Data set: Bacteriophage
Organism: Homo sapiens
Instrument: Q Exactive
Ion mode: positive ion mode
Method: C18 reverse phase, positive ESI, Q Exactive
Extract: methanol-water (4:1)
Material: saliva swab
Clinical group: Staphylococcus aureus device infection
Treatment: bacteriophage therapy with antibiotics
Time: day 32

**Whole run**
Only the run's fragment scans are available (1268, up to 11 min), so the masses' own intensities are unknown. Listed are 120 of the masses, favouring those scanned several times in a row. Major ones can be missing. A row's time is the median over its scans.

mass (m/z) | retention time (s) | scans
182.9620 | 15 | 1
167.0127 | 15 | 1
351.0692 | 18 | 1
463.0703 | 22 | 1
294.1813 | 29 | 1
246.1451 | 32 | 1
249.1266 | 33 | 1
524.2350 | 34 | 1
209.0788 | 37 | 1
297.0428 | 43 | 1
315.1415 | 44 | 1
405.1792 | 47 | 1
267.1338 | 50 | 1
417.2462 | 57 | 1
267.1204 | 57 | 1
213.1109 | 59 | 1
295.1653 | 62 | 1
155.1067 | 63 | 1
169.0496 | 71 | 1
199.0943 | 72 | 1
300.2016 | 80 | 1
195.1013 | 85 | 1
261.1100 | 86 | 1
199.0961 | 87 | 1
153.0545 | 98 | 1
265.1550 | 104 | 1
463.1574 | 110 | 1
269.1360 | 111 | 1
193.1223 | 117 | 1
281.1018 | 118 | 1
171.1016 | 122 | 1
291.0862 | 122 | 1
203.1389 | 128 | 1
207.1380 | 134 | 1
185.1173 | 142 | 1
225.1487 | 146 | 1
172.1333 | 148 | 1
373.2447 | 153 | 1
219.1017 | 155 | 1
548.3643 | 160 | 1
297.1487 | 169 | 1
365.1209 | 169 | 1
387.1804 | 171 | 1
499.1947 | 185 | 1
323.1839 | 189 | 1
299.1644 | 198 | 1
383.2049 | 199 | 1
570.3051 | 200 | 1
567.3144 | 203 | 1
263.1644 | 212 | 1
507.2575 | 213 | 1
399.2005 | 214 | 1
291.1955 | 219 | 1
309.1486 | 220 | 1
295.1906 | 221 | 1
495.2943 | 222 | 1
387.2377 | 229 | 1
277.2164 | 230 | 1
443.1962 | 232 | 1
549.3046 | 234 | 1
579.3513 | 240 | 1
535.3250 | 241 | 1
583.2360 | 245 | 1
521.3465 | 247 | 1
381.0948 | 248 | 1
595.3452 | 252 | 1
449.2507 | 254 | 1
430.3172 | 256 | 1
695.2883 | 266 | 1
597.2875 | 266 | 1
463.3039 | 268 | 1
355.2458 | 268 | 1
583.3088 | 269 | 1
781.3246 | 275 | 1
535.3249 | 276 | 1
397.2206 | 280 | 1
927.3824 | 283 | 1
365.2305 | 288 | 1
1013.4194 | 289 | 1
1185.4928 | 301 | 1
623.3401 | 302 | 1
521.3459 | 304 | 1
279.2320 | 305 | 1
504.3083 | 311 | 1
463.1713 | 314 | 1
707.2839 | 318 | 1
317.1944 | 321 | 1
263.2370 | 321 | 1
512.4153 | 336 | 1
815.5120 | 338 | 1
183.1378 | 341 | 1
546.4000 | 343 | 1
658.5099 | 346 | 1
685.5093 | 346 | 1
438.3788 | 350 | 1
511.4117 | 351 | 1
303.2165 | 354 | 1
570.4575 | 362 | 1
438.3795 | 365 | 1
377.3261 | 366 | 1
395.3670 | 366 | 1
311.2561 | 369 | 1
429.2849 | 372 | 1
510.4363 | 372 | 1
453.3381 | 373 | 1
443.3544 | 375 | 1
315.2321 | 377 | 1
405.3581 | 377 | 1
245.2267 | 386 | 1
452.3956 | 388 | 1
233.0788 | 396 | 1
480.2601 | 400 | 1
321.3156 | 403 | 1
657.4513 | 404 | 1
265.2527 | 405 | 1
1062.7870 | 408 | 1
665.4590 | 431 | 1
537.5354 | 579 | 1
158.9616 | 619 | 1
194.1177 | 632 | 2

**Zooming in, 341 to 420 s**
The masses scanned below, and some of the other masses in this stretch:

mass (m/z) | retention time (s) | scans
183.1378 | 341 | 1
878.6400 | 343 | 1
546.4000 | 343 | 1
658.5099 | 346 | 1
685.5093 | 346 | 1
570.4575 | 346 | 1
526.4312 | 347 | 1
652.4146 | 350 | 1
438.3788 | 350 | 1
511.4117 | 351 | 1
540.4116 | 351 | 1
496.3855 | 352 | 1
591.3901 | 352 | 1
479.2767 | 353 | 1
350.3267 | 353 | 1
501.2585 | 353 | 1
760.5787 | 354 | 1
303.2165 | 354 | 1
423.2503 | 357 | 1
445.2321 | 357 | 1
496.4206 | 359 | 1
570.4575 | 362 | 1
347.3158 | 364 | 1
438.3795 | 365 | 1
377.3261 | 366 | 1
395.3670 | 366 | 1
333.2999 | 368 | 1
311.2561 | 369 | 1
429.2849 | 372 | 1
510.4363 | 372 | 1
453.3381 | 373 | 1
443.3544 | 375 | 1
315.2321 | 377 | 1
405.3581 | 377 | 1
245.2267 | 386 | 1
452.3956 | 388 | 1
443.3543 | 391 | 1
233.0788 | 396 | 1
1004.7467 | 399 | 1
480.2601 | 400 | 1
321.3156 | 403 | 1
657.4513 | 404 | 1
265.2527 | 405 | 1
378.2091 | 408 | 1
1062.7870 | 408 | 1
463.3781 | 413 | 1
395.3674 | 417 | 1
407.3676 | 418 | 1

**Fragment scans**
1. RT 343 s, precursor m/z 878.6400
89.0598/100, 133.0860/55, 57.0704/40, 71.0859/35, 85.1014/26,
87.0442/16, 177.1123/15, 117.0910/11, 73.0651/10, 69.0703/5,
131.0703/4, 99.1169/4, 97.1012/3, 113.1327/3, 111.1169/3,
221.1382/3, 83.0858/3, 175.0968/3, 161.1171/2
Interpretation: [M+NH4]+ of C43H88O16; a weak lead is CCCCCCCCCCCCCOCCOCCOCCOCCOCCOCCOCCOCCOCCOCCOCCOCCOCCOCCOCCO or something close to it. Likely class: Organooxygen compounds.
Peak assignments: m/z 177.1123 C8H17O4+; m/z 133.0860 C6H13O3+; m/z 131.0703 C6H11O3+; m/z 117.0910 C6H13O2+; m/z 89.0598 C4H9O2+; m/z 87.0442 C4H7O2+; m/z 85.1014 C6H13+; m/z 73.0651 C4H9O+; m/z 71.0859 C5H11+; m/z 69.0703 C5H9+; m/z 57.0704 C4H9+
Possible structures for C43H88O16 [M+NH4]+ (probability): 0.28 CCCCCCCCCCCCCOCCOCCOCCOCCOCCOCCOCCOCCOCCOCCOCCOCCOCCOCCOCCO; 0.07 CC(C)CCCCCCCCCCOCCOCCOCCOCCOCCOCCOCCOCCOCCOCCOCCOCCOCCOCCOCCO; 0.65 other

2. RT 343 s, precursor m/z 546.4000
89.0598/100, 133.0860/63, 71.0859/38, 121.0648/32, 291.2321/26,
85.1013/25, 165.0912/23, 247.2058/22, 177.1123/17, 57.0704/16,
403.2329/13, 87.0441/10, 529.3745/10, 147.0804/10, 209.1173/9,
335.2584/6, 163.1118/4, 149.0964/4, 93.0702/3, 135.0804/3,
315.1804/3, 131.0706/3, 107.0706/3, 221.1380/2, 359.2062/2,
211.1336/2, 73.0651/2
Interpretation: [M+NH4]+ of C29H52O8; a weak lead is CCCCCCCCCc1ccc(OCCOCCOCCOCCOCCOCCOCCO)cc1 or something close to it. Likely class: Benzene and substituted derivatives.
Peak assignments: m/z 529.3745 C29H53O8+; m/z 403.2329 C20H35O8+; m/z 291.2321 C19H31O2+; m/z 247.2058 C17H27O+; m/z 209.1173 C12H17O3+; m/z 165.0912 C10H13O2+; m/z 163.1118 C11H15O+; m/z 149.0964 C10H13O+; m/z 147.0804 C10H11O+; m/z 121.0648 C8H9O+; m/z 87.0441 C4H7O2+; m/z 85.1013 C6H13+; m/z 71.0859 C5H11+; m/z 57.0704 C4H9+
Possible structures for C29H52O8 [M+NH4]+ (probability): 0.22 CCCCCCCCCc1ccc(OCCOCCOCCOCCOCCOCCOCCO)cc1; 0.18 CCCCCCC(C)(C)c1ccc(OCCOCCOCCOCCOCCOCCOCCO)cc1; 0.60 other

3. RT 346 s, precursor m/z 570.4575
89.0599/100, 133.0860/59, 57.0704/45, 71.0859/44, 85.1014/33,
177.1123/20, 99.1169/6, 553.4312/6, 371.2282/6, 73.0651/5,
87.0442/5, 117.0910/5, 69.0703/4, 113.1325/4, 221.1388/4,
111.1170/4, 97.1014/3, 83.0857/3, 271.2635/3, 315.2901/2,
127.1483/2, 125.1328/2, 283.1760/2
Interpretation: [M+NH4]+ of C29H60O9; a weak lead is CCCCCCCCCCCCCOCCOCCOCCOCCOCCOCCOCCOCCO or something close to it. Likely class: Organooxygen compounds.
Peak assignments: m/z 553.4312 C29H61O9+; m/z 371.2282 C16H35O9+; m/z 177.1123 C8H17O4+; m/z 133.0860 C6H13O3+; m/z 117.0910 C6H13O2+; m/z 113.1325 C8H17+; m/z 99.1169 C7H15+; m/z 89.0599 C4H9O2+; m/z 87.0442 C4H7O2+; m/z 85.1014 C6H13+; m/z 73.0651 C4H9O+; m/z 71.0859 C5H11+; m/z 69.0703 C5H9+; m/z 57.0704 C4H9+
Possible structures for C29H60O9 [M+NH4]+ (probability): 0.41 CCCCCCCCCCCCCOCCOCCOCCOCCOCCOCCOCCOCCO; 0.10 CC(C)CCCCCCCCCCOCCOCCOCCOCCOCCOCCOCCOCCO; 0.49 other

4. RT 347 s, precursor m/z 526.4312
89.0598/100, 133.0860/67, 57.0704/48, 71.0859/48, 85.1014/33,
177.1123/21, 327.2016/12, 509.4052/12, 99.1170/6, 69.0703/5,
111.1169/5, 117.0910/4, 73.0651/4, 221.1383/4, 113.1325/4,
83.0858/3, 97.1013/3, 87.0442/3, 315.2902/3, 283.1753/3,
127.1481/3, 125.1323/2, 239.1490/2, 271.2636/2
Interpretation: [M+NH4]+ of C27H56O8; a weak lead is CCCCCCCCCCCCCOCCOCCOCCOCCOCCOCCOCCO or something close to it. Likely class: Organooxygen compounds.
Peak assignments: m/z 509.4052 C27H57O8+; m/z 327.2016 C14H31O8+; m/z 117.0910 C6H13O2+; m/z 111.1169 C8H15+; m/z 99.1170 C7H15+; m/z 85.1014 C6H13+; m/z 73.0651 C4H9O+; m/z 71.0859 C5H11+; m/z 69.0703 C5H9+; m/z 57.0704 C4H9+

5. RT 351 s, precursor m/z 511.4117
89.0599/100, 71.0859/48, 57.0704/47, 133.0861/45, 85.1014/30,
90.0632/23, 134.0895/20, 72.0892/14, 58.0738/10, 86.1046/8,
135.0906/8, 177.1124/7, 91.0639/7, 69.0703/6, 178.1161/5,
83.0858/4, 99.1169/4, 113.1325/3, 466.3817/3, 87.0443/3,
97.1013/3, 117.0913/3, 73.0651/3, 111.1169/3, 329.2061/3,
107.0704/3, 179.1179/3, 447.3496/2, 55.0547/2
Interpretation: C27H57O8+; most likely C27H56O8 as [M+H]+. No structure assigned. The selected precursor is its M+2 isotope peak.

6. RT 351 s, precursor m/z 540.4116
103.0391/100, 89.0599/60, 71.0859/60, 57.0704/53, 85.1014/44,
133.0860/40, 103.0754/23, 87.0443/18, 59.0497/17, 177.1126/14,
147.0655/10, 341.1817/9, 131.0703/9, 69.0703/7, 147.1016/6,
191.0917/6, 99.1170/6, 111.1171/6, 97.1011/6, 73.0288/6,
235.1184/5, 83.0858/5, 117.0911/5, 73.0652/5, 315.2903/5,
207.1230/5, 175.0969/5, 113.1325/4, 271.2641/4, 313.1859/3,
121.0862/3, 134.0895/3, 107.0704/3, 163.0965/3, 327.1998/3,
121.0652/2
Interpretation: [M+NH4]+ of C27H54O9; a weak lead is CCCCCCCCCCCCCOCCOCCOCCOCCOCCOCCOCC(=O)O or something close to it. Likely class: Carboxylic acids and derivatives.
Peak assignments: m/z 341.1817 C14H29O9+; m/z 315.2903 C19H39O3+; m/z 235.1184 C10H19O6+; m/z 207.1230 C9H19O5+; m/z 191.0917 C8H15O5+; m/z 177.1126 C8H17O4+; m/z 175.0969 C8H15O4+; m/z 147.1016 C7H15O3+; m/z 147.0655 C6H11O4+; m/z 133.0860 C6H13O3+; m/z 131.0703 C6H11O3+; m/z 117.0911 C6H13O2+; m/z 113.1325 C8H17+; m/z 111.1171 C8H15+; m/z 103.0754 C5H11O2+; m/z 103.0391 C4H7O3+; m/z 99.1170 C7H15+; m/z 97.1011 C7H13+; m/z 89.0599 C4H9O2+; m/z 87.0443 C4H7O2+; m/z 85.1014 C6H13+; m/z 83.0858 C6H11+; m/z 73.0652 C4H9O+; m/z 73.0288 C3H5O2+; m/z 71.0859 C5H11+; m/z 69.0703 C5H9+; m/z 59.0497 C3H7O+; m/z 57.0704 C4H9+

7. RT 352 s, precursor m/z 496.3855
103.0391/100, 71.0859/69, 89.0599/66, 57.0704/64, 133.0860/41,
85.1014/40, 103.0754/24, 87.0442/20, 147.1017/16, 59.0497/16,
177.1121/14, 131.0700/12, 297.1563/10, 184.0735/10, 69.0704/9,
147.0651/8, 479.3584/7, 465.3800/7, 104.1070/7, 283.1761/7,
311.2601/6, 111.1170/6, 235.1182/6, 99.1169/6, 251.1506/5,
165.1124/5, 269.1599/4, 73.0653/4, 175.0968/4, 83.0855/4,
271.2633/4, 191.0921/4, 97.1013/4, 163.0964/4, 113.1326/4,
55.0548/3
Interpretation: [M+NH4]+ of C25H50O8; a weak lead is CCCCCCCCCCCCCOCCOCCOCCOCCOCCOCC(=O)O or something close to it. Likely class: Carboxylic acids and derivatives.
Peak assignments: m/z 479.3584 C25H51O8+; m/z 283.1761 C12H27O7+; m/z 271.2633 C17H35O2+; m/z 269.1599 C11H25O7+; m/z 235.1182 C10H19O6+; m/z 177.1121 C8H17O4+; m/z 175.0968 C8H15O4+; m/z 165.1124 C7H17O4+; m/z 147.1017 C7H15O3+; m/z 147.0651 C6H11O4+; m/z 133.0860 C6H13O3+; m/z 131.0700 C6H11O3+; m/z 111.1170 C8H15+; m/z 103.0754 C5H11O2+; m/z 103.0391 C4H7O3+; m/z 99.1169 C7H15+; m/z 89.0599 C4H9O2+; m/z 87.0442 C4H7O2+; m/z 85.1014 C6H13+; m/z 83.0855 C6H11+; m/z 73.0653 C4H9O+; m/z 71.0859 C5H11+; m/z 69.0704 C5H9+; m/z 59.0497 C3H7O+; m/z 57.0704 C4H9+

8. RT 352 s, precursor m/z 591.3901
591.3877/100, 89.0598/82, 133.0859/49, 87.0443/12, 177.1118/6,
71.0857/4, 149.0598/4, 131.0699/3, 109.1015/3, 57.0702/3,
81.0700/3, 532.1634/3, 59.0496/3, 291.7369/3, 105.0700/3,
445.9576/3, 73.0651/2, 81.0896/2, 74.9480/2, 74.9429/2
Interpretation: Tentative formulas, best first: C34H55O8+ 0.75. If right, neutral C34H54O8, [M+H]+. Under C34H55O8+: assigned ions: 149.0598 C9H9O2+, 87.0443 C4H7O2+, 71.0857 C5H11+.

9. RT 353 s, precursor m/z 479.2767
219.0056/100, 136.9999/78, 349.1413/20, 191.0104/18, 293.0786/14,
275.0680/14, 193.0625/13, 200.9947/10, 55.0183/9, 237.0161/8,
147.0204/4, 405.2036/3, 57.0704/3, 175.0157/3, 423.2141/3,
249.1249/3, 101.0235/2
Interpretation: Tentative formulas, best first: C23H44O8P+ 0.76; C28H40NaO5+ 0.13. If right, neutral C23H43O8P, [M+H]+. Under C23H44O8P+: fragments: 349.1413 C15H26O7P+, 293.0786 C11H18O7P+, 237.0161 C7H10O7P+, 219.0056 C7H8O6P+, 200.9947 C7H6O5P+, 193.0625 C7H14O4P+, 191.0104 C6H8O5P+, 136.9999 C3H6O4P+, 55.0183 C3H3O+.

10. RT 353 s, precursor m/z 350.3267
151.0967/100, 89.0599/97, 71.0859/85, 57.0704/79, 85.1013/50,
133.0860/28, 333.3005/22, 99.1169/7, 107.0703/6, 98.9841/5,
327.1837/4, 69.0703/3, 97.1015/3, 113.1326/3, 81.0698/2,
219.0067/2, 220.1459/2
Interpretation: [M+NH4]+ of C19H40O4; a weak lead is 2-[2-(2-tridecoxyethoxy)ethoxy]ethanol, CCCCCCCCCCCCCOCCOCCOCCO or something close to it. Likely class: Organooxygen compounds.
Peak assignments: m/z 333.3005 C19H41O4+; m/z 151.0967 C6H15O4+; m/z 107.0703 C4H11O3+; m/z 99.1169 C7H15+; m/z 85.1013 C6H13+; m/z 71.0859 C5H11+; m/z 57.0704 C4H9+

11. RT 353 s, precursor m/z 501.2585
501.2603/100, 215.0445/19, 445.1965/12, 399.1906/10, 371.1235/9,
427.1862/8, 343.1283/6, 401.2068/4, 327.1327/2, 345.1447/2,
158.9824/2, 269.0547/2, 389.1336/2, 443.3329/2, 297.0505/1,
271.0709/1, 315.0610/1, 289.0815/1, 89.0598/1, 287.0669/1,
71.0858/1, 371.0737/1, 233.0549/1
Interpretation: Precursor loses C4H8 to 445.1965. Tentative formulas, best first: C23H43NaO8P+ 0.10.

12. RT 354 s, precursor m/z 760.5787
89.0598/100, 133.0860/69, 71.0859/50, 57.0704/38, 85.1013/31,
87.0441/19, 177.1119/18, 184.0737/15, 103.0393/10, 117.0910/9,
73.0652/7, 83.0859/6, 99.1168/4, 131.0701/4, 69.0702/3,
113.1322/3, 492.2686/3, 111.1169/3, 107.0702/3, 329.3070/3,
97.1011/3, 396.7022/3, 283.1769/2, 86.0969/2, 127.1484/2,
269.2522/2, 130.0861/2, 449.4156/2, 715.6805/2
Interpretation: [M+NH4]+ of C38H78O13; a weak lead is CCCCCCCCCCCCCCOCCOCCOCCOCCOCCOCCOCCOCCOCCOCCOCCOCCO or something close to it. Likely class: Organooxygen compounds.
Peak assignments: m/z 177.1119 C8H17O4+; m/z 133.0860 C6H13O3+; m/z 117.0910 C6H13O2+; m/z 103.0393 C4H7O3+; m/z 89.0598 C4H9O2+; m/z 87.0441 C4H7O2+; m/z 85.1013 C6H13+; m/z 83.0859 C6H11+; m/z 73.0652 C4H9O+; m/z 71.0859 C5H11+; m/z 57.0704 C4H9+

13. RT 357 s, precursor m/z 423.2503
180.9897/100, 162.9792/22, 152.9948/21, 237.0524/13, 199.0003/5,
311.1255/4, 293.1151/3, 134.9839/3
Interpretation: Tentatively dibutyl 2-dibutoxyphosphorylbutanedioate, CCCCOC(=O)CC(C(=O)OCCCC)P(=O)(OCCCC)OCCCC (C20H39O7P, [M+H]+). Likely class: Organic phosphonic acids and derivatives.
Peak assignments: m/z 237.0524 C8H14O6P+; m/z 199.0003 C4H8O7P+; m/z 180.9897 C4H6O6P+; m/z 162.9792 C4H4O5P+; m/z 152.9948 C3H6O5P+
Possible structures for C20H39O7P [M+H]+ (probability): 0.63 dibutyl 2-dibutoxyphosphorylbutanedioate, CCCCOC(=O)CC(C(=O)OCCCC)P(=O)(OCCCC)OCCCC; 0.37 other

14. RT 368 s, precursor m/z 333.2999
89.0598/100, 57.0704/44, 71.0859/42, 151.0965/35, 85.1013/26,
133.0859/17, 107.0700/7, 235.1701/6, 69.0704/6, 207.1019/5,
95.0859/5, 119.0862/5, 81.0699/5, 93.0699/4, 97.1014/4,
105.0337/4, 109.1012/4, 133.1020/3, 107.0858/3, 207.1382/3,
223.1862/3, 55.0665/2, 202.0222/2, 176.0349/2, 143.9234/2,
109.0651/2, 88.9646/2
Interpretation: [M+H]+ of C19H40O4; a weak lead is 2-[2-(2-tridecoxyethoxy)ethoxy]ethanol, CCCCCCCCCCCCCOCCOCCOCCO or something close to it.
Peak assignments: m/z 151.0965 C6H15O4+; m/z 119.0862 C9H11+; m/z 107.0700 C4H11O3+; m/z 95.0859 C7H11+; m/z 93.0699 C7H9+; m/z 85.1013 C6H13+; m/z 81.0699 C6H9+; m/z 71.0859 C5H11+; m/z 69.0704 C5H9+; m/z 57.0704 C4H9+

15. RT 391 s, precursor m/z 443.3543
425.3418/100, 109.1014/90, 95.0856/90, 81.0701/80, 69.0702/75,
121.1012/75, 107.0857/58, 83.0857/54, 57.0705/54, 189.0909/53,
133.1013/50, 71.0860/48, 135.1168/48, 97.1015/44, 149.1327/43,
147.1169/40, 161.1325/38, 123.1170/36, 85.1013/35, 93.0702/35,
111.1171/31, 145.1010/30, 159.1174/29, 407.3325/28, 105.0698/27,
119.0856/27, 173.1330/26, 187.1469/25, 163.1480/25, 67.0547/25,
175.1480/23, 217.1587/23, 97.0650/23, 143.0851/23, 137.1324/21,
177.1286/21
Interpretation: C29H47O3+; most likely C29H46O3 as [M+H]+. No structure assigned.
Peak assignments: m/z 425.3418 C29H45O2+; m/z 407.3325 C29H43O+; m/z 217.1587 C15H21O+; m/z 189.0909 C12H13O2+; m/z 175.1480 C13H19+; m/z 173.1330 C13H17+; m/z 163.1480 C12H19+; m/z 161.1325 C12H17+; m/z 159.1174 C12H15+; m/z 149.1327 C11H17+; m/z 147.1169 C11H15+; m/z 145.1010 C11H13+; m/z 143.0851 C11H11+; m/z 137.1324 C10H17+; m/z 135.1168 C10H15+; m/z 133.1013 C10H13+; m/z 123.1170 C9H15+; m/z 121.1012 C9H13+; m/z 119.0856 C9H11+; m/z 111.1171 C8H15+; m/z 109.1014 C8H13+; m/z 107.0857 C8H11+; m/z 105.0698 C8H9+; m/z 97.1015 C7H13+; m/z 97.0650 C6H9O+; m/z 95.0856 C7H11+; m/z 93.0702 C7H9+; m/z 85.1013 C6H13+; m/z 83.0857 C6H11+; m/z 81.0701 C6H9+; m/z 71.0860 C5H11+; m/z 69.0702 C5H9+; m/z 67.0547 C5H7+; m/z 57.0705 C4H9+

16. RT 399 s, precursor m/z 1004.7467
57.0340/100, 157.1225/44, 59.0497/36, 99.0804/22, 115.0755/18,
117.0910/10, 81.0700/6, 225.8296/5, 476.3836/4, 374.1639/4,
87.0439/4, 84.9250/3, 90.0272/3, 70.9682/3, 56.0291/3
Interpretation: Low-mass fragments fit 157.1225 C9H17O2+, 117.0910 C6H13O2+, 115.0755 C6H11O2+, 99.0804 C6H11O+, 81.0700 C6H9+, 59.0497 C3H7O+, 57.0340 C3H5O+.

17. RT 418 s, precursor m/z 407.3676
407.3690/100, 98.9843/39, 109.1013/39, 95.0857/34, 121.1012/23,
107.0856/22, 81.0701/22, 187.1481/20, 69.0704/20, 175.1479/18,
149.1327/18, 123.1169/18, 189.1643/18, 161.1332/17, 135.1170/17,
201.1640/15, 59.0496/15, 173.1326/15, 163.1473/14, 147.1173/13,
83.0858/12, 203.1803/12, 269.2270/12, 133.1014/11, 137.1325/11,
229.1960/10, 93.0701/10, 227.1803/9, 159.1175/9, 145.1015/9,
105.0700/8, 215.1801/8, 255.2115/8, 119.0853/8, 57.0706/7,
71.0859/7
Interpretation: Ion formula C30H47+; adduct and structure open.
Peak assignments: m/z 407.3690 precursor; m/z 269.2270 C20H29+; m/z 255.2115 C19H27+; m/z 229.1960 C17H25+; m/z 227.1803 C17H23+; m/z 215.1801 C16H23+; m/z 203.1803 C15H23+; m/z 201.1640 C15H21+; m/z 189.1643 C14H21+; m/z 187.1481 C14H19+; m/z 175.1479 C13H19+; m/z 173.1326 C13H17+; m/z 161.1332 C12H17+; m/z 159.1175 C12H15+; m/z 149.1327 C11H17+; m/z 147.1173 C11H15+; m/z 145.1015 C11H13+; m/z 137.1325 C10H17+; m/z 135.1170 C10H15+; m/z 133.1014 C10H13+; m/z 123.1169 C9H15+; m/z 121.1012 C9H13+; m/z 119.0853 C9H11+; m/z 109.1013 C8H13+; m/z 107.0856 C8H11+; m/z 105.0700 C8H9+; m/z 95.0857 C7H11+; m/z 93.0701 C7H9+; m/z 83.0858 C6H11+; m/z 81.0701 C6H9+; m/z 71.0859 C5H11+; m/z 69.0704 C5H9+; m/z 57.0706 C4H9+

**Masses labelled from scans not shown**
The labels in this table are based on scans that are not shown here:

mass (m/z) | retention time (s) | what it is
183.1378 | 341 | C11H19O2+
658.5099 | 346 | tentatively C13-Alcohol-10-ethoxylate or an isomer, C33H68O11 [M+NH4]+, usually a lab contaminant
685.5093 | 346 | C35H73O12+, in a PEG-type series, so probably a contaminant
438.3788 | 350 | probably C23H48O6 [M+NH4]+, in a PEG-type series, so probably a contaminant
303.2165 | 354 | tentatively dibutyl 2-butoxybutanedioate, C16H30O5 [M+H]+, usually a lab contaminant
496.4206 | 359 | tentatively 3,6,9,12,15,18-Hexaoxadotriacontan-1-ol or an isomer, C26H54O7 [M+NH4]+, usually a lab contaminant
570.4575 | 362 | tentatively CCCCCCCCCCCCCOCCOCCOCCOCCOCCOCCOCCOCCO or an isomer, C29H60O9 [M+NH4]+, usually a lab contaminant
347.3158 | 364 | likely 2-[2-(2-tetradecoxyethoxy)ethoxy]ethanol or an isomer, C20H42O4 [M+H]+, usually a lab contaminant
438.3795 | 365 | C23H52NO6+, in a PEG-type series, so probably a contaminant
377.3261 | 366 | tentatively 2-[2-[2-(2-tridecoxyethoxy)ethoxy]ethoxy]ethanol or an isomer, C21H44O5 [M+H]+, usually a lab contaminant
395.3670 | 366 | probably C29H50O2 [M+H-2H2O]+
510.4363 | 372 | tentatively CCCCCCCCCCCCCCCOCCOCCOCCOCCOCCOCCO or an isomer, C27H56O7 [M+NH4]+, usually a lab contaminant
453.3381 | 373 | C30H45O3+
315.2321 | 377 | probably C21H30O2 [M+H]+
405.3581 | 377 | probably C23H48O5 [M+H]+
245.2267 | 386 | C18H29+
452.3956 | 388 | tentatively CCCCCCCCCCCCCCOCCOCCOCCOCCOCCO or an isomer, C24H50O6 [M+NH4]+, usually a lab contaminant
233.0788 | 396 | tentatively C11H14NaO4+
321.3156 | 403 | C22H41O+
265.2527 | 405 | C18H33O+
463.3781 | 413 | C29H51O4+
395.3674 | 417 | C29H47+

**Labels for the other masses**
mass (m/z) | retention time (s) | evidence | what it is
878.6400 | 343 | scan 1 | tentatively CCCCCCCCCCCCCOCCOCCOCCOCCOCCOCCOCCOCCOCCOCCOCCOCCOCCOCCOCCO or an isomer, C43H88O16 [M+NH4]+, usually a lab contaminant
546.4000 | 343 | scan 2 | tentatively CCCCCCCCCc1ccc(OCCOCCOCCOCCOCCOCCOCCO)cc1 or an isomer, C29H52O8 [M+NH4]+, usually a lab contaminant
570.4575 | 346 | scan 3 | tentatively CCCCCCCCCCCCCOCCOCCOCCOCCOCCOCCOCCOCCO or an isomer, C29H60O9 [M+NH4]+, usually a lab contaminant
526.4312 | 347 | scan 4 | tentatively CCCCCCCCCCCCCOCCOCCOCCOCCOCCOCCOCCO or an isomer, C27H56O8 [M+NH4]+, usually a lab contaminant
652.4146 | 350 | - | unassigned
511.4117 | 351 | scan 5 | perhaps an isotope peak of C27H57O8+
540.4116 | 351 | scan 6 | tentatively CCCCCCCCCCCCCOCCOCCOCCOCCOCCOCCOCC(=O)O or an isomer, C27H54O9 [M+NH4]+, usually a lab contaminant
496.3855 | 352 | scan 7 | tentatively CCCCCCCCCCCCCOCCOCCOCCOCCOCCOCC(=O)O or an isomer, C25H50O8 [M+NH4]+, usually a lab contaminant
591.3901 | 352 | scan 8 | unassigned
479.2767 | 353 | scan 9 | unassigned
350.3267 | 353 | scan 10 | tentatively 2-[2-(2-tridecoxyethoxy)ethoxy]ethanol or an isomer, C19H40O4 [M+NH4]+, usually a lab contaminant
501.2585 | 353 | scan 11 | unassigned
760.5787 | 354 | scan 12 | tentatively CCCCCCCCCCCCCCOCCOCCOCCOCCOCCOCCOCCOCCOCCOCCOCCOCCO or an isomer, C38H78O13 [M+NH4]+, usually a lab contaminant
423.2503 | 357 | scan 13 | tentatively dibutyl 2-dibutoxyphosphorylbutanedioate, C20H39O7P [M+H]+, usually a lab contaminant
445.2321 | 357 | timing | probably [M+Na]+ of the molecule that gives 423.2503 (tentatively dibutyl 2-dibutoxyphosphorylbutanedioate), usually a lab contaminant
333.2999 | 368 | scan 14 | tentatively 2-[2-(2-tridecoxyethoxy)ethoxy]ethanol or an isomer, C19H40O4 [M+H]+, usually a lab contaminant
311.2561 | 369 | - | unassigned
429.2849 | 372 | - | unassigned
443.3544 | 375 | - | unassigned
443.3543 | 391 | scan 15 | probably C29H46O3 [M+H]+
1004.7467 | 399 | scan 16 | unassigned
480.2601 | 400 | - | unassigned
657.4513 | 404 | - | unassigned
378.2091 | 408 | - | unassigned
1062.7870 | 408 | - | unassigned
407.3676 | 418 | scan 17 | C30H47+

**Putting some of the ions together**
- At 357 s, 2 masses probably come from one molecule, tentatively dibutyl 2-dibutoxyphosphorylbutanedioate (C20H39O7P), usually a lab contaminant: 423.2503 [M+H]+ and 445.2321 [M+Na]+.